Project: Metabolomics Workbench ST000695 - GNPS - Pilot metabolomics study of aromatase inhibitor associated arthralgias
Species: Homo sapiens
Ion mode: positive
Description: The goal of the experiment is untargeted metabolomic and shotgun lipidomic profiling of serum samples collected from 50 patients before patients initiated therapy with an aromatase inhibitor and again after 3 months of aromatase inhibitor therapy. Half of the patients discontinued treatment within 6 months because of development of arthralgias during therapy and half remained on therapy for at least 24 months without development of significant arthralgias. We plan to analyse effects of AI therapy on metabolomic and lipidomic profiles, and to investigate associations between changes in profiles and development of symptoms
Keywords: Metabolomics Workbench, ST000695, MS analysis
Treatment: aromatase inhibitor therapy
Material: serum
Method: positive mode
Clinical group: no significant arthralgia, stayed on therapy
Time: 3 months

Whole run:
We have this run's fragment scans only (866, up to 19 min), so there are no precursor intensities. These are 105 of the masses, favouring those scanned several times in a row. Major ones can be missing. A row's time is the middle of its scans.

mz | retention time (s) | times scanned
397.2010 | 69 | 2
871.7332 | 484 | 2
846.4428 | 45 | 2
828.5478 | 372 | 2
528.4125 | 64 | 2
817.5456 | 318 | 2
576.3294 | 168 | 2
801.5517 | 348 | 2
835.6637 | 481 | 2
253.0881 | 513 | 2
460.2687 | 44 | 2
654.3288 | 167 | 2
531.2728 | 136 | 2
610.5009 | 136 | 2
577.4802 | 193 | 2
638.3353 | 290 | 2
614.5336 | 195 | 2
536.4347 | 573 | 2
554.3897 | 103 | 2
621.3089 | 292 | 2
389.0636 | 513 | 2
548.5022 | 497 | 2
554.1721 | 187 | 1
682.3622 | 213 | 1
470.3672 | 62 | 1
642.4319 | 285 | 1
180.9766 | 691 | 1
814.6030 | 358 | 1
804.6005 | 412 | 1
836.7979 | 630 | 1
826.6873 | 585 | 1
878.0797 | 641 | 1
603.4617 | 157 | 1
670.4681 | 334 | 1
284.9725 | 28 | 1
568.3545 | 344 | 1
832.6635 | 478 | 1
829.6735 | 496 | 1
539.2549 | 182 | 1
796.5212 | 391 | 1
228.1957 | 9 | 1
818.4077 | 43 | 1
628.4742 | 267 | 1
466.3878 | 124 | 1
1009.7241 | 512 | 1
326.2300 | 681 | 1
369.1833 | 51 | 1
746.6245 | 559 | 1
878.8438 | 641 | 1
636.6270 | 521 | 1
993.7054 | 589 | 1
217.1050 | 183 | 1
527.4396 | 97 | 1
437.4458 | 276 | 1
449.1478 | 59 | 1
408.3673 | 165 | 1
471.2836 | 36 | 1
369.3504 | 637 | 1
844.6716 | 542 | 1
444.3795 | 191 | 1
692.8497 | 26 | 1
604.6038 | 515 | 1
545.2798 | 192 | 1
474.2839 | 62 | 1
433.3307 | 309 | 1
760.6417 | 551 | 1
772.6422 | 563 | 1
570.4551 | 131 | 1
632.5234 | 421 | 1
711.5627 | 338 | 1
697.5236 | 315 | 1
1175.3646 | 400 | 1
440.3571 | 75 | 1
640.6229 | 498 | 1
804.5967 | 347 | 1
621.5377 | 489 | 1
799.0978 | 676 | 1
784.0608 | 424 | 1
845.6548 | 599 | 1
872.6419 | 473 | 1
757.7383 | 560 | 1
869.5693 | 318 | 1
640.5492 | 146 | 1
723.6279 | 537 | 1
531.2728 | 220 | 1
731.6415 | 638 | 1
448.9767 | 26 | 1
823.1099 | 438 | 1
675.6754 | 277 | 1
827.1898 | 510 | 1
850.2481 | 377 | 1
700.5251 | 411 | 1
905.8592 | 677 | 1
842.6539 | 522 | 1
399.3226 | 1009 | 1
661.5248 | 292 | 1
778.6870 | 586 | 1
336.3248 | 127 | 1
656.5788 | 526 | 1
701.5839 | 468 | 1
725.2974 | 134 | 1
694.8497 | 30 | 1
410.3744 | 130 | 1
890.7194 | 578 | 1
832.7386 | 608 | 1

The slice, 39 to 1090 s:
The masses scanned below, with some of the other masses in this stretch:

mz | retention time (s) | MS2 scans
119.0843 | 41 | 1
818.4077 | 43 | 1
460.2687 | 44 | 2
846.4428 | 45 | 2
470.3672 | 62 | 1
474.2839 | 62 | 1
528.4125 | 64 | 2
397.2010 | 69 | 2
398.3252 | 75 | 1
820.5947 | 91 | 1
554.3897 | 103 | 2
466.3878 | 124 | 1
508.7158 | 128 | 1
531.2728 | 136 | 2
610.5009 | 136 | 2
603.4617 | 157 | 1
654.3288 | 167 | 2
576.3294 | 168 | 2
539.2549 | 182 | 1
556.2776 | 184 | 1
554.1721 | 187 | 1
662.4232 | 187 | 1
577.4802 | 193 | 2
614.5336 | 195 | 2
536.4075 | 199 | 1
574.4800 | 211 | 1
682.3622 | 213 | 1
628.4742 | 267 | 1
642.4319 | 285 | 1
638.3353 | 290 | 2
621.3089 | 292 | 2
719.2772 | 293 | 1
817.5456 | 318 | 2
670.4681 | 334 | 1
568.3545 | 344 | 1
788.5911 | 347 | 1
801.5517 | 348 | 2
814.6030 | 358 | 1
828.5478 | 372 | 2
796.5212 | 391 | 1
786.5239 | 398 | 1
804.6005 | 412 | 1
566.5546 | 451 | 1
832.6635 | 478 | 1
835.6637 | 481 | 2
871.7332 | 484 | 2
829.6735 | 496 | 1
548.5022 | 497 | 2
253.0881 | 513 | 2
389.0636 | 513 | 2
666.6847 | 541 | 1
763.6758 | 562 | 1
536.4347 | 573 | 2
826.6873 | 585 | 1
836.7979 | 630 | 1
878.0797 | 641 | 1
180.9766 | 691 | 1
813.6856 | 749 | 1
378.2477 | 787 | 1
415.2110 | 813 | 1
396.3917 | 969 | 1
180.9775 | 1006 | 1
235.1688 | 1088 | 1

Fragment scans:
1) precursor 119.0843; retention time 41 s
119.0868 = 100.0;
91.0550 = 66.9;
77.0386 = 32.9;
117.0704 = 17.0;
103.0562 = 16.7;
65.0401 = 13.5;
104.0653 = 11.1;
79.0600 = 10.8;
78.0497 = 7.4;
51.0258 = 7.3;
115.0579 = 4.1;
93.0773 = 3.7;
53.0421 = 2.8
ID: The ion is C9H11+. Estimated probability 1.00.
Assigned peaks: m/z 77.0386 C6H5+ (loss of C3H6) | m/z 91.0550 C7H7+ (loss of C2H4) | m/z 119.0868 C9H11+ (precursor)

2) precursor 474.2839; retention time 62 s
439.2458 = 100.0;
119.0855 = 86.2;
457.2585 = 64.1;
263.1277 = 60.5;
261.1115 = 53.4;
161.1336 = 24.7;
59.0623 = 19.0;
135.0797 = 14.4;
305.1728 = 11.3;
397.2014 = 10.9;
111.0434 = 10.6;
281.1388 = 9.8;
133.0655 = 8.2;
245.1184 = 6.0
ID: Tentative composition C27H40NO6+. Estimated probability 0.61.
Assigned peaks: m/z 111.0434 C6H7O2+ | m/z 119.0855 C9H11+ | m/z 133.0655 C9H9O+ | m/z 135.0797 C9H11O+ | m/z 161.1336 C12H17+ | m/z 245.1184 C15H17O3+ | m/z 261.1115 C15H17O4+ | m/z 263.1277 C15H19O4+ | m/z 281.1388 C15H21O5+ | m/z 397.2014 C24H29O5+ | m/z 439.2458 C27H35O5+ (loss of H2O + NH3) | m/z 457.2585 C27H37O6+ (loss of NH3)

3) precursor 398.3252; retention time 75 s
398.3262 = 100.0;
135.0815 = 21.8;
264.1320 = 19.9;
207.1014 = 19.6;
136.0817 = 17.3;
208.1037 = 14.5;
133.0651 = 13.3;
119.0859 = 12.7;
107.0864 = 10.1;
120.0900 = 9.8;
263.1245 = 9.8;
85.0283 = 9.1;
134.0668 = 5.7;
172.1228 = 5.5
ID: Level 3: CAR 16:1 | C23H43NO4 | [M+H]+.
Assigned peaks: m/z 85.0283 C4H5O2+ | m/z 107.0864 C8H11+ | m/z 119.0859 C9H11+ | m/z 133.0651 C9H9O+ | m/z 135.0815 C9H11O+ | m/z 207.1014 C12H15O3+ | m/z 398.3262 C23H44NO4+ (precursor)

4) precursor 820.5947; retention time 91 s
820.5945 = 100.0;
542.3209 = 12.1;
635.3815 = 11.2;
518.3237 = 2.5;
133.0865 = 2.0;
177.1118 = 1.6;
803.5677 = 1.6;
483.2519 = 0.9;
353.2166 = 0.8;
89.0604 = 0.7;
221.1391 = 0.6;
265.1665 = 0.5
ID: Precursor loses NH3 to 803.5677. Fragments with one fitting formula: 89.0604 C4H9O2+.

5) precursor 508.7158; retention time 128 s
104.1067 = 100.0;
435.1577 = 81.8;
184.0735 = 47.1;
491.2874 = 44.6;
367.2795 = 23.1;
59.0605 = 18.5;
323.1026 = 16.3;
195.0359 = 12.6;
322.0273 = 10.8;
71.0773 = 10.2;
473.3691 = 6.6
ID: Fragments with one fitting formula: 104.1067 C5H14NO+, 59.0605 C2H7N2+. Commonly read as 104.1067 (choline), though other structures fit.

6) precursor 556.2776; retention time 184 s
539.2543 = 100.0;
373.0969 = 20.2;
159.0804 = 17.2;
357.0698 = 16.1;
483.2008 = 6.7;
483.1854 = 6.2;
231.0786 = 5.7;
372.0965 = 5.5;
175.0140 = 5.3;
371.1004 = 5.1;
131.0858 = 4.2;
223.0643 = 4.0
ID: Precursor loses NH3 to 539.2543.

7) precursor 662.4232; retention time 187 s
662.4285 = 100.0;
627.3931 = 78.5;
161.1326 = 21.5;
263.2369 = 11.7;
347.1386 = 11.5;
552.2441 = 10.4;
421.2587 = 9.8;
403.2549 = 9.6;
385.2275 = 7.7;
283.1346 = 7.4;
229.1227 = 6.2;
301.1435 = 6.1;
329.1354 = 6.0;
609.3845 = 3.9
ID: Tentative composition C37H60NO9+. Estimated probability 0.62.
Assigned peaks: m/z 161.1326 C12H17+ | m/z 229.1227 C15H17O2+ | m/z 263.2369 C18H31O+ | m/z 283.1346 C18H19O3+ | m/z 301.1435 C18H21O4+ | m/z 329.1354 C26H17+ | m/z 347.1386 C18H21NO6+• | m/z 421.2587 C24H37O6+ | m/z 627.3931 C37H55O8+ (loss of H2O + NH3) | m/z 662.4285 C37H60NO9+ (precursor)

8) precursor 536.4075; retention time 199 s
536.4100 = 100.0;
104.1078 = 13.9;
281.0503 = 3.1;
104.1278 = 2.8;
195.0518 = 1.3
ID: Tentative composition C28H59NO6P+. Estimated probability 0.72.
Assigned peaks: m/z 104.1078 C5H14NO+ | m/z 536.4100 C28H59NO6P+ (precursor)

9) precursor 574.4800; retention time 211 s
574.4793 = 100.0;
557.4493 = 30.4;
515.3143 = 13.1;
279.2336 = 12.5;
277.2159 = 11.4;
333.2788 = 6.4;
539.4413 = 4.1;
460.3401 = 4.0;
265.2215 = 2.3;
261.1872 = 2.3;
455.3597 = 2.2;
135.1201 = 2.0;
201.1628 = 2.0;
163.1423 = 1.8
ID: The ion is C36H64NO4+. This scan alone may not settle the call.

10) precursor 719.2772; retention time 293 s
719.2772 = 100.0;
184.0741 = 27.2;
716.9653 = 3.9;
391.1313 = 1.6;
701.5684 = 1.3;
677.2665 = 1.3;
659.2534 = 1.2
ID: Formula candidates: C32H47O18+, score 0.12.

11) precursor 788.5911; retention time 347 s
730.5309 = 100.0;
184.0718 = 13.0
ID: Tentative composition C42H83N3O8P+. Estimated probability 0.58.
Assigned peaks: m/z 184.0718 C7H10N3O3+ | m/z 730.5309 C39H75N2O8P+•
Possible structures for C42H82N3O8P [M+H]+ (probability): CCCCCCCCCCCCCCCC(=O)OCC(COP(=O)([O-])OCC[N+](C)(C)C)OC(=O)CCCCCCCCCCCCC1(CCCC)N=N1, p=14% | CCCCCCCCCCCCCCCCCC(=O)OCC(COP(=O)([O-])OCC[N+](C)(C)C)OC(=O)CCCCCCCCCCC1(CCCC)N=N1, p=5% | CCCCCCCCCCCCCCCCCC(=O)OCC(COP(=O)([O-])OCC[N+](C)(C)C)OC(=O)CCCCC1(CCCCCCCCCC)N=N1, p=3% | something else, p=78%

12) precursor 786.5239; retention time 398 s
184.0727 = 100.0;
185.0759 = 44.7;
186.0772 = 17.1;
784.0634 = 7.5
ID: Tentative composition C40H78NNaO10P+. Another ion of the same compound would help confirm this. Estimated probability 0.78.

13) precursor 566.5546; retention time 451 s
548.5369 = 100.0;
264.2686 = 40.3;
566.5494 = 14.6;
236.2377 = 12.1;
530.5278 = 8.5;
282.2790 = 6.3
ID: The ion is C36H72NO3+.

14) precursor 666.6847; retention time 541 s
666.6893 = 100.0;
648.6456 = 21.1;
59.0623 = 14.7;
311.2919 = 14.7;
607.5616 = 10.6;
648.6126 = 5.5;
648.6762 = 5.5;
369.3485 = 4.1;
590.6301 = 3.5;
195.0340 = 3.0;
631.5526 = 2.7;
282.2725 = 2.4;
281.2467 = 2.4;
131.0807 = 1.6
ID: Precursor loses H2O to 648.6762. Fragments with one fitting formula: 131.0807 C5H11N2O2+.

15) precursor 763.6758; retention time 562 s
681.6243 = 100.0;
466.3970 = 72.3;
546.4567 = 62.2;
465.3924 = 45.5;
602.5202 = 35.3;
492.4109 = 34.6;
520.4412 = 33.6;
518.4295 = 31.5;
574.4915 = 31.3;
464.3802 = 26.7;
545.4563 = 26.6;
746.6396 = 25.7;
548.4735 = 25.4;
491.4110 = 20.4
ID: Tentative composition C48H91O6+. This scan alone may not settle the call.

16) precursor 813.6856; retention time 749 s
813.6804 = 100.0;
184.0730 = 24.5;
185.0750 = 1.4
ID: Probably SM 42:2;O2, C47H93N2O6P, as [M+H]+. Estimated probability 0.83.
Assigned peaks: m/z 184.0730 C5H15NO4P+ | m/z 813.6804 C47H94N2O6P+ (precursor)

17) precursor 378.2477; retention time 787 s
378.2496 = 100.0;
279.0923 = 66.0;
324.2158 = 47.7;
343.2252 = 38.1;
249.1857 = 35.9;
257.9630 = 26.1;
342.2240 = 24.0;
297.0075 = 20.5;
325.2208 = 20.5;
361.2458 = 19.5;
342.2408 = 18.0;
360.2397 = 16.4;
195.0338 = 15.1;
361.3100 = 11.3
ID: Precursor loses H2O to 360.2397, 3 H2O to 324.2158.

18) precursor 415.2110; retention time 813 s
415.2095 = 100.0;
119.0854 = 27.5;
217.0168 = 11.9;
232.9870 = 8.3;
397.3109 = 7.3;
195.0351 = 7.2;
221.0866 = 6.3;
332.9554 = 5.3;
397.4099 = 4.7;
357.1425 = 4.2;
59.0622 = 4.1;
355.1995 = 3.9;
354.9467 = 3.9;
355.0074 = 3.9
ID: Tentative composition C24H31O6+.

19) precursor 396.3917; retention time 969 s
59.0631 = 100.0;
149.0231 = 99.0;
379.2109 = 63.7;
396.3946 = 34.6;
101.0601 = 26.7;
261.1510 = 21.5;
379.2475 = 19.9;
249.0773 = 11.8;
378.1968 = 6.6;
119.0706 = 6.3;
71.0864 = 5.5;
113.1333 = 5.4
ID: Fragments with one fitting formula: 119.0706 C5H11O3+, 113.1333 C8H17+, 71.0864 C5H11+.

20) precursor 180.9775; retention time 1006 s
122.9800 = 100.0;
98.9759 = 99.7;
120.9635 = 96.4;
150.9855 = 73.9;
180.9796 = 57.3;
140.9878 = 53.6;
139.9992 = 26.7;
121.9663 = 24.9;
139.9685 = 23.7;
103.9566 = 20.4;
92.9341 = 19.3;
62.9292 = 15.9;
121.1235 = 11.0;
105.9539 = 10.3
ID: Reads as inorganic or metal-containing ion. Estimated probability 0.80.

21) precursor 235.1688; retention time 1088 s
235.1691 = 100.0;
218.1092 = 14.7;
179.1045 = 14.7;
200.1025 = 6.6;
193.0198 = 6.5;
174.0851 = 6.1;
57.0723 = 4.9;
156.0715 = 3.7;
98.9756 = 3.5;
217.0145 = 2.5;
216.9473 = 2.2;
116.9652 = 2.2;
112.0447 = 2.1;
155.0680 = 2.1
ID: Tentative composition C15H23O2+. This spectrum alone may not be enough to confirm it.

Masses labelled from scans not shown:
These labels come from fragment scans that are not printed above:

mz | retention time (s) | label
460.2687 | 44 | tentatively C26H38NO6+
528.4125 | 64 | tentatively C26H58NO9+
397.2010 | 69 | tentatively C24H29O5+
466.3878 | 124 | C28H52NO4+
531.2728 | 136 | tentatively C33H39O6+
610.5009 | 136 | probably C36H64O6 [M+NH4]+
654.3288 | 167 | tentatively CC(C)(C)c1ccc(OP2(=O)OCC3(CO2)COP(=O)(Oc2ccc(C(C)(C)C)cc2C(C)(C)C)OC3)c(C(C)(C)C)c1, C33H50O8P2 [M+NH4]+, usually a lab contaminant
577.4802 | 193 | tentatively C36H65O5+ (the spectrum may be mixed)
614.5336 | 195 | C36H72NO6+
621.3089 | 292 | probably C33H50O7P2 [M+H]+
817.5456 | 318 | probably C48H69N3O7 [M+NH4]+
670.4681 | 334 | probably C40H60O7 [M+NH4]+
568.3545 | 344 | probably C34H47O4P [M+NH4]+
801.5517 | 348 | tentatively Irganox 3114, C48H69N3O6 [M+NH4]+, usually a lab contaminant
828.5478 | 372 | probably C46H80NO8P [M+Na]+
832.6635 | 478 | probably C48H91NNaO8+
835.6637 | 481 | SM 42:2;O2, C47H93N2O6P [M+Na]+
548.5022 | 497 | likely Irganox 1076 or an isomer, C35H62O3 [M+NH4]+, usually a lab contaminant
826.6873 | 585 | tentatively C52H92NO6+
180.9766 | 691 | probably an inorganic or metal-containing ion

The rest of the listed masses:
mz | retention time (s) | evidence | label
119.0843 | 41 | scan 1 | C9H11+
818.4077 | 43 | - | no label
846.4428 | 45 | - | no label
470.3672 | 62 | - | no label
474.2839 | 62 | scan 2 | tentatively C27H40NO6+
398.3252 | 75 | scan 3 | CAR 16:1, C23H43NO4 [M+H]+
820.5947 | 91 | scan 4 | no label
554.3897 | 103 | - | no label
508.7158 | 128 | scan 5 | no label
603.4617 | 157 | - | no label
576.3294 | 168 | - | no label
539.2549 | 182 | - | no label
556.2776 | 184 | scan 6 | no label
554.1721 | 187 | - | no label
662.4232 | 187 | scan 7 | tentatively C37H60NO9+
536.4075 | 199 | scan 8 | tentatively C28H59NO6P+
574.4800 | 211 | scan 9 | probably C36H64NO4+
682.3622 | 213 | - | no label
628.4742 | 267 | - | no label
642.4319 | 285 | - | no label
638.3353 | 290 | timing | probably [M+NH4]+ of the molecule that gives 621.3089 (C33H50O7P2)
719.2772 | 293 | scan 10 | no label
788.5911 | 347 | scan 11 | tentatively C42H83N3O8P+
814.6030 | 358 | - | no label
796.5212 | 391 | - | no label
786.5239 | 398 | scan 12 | tentatively C40H78NNaO10P+
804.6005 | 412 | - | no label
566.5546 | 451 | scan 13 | probably C36H72NO3+
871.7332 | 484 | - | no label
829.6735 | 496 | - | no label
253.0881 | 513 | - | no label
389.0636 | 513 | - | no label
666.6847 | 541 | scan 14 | no label
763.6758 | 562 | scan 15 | tentatively C48H91O6+
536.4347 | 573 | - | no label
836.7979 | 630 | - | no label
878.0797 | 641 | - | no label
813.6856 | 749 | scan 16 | likely SM 42:2;O2, C47H93N2O6P [M+H]+
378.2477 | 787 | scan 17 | no label
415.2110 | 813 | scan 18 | tentatively C24H31O6+
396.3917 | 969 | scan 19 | no label
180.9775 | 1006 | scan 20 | probably an inorganic or metal-containing ion
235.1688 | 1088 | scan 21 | tentatively C15H23O2+

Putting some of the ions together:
- At 292 s, 2 masses probably come from one molecule, C33H50O7P2: 621.3089 [M+H]+ and 638.3353 [M+NH4]+.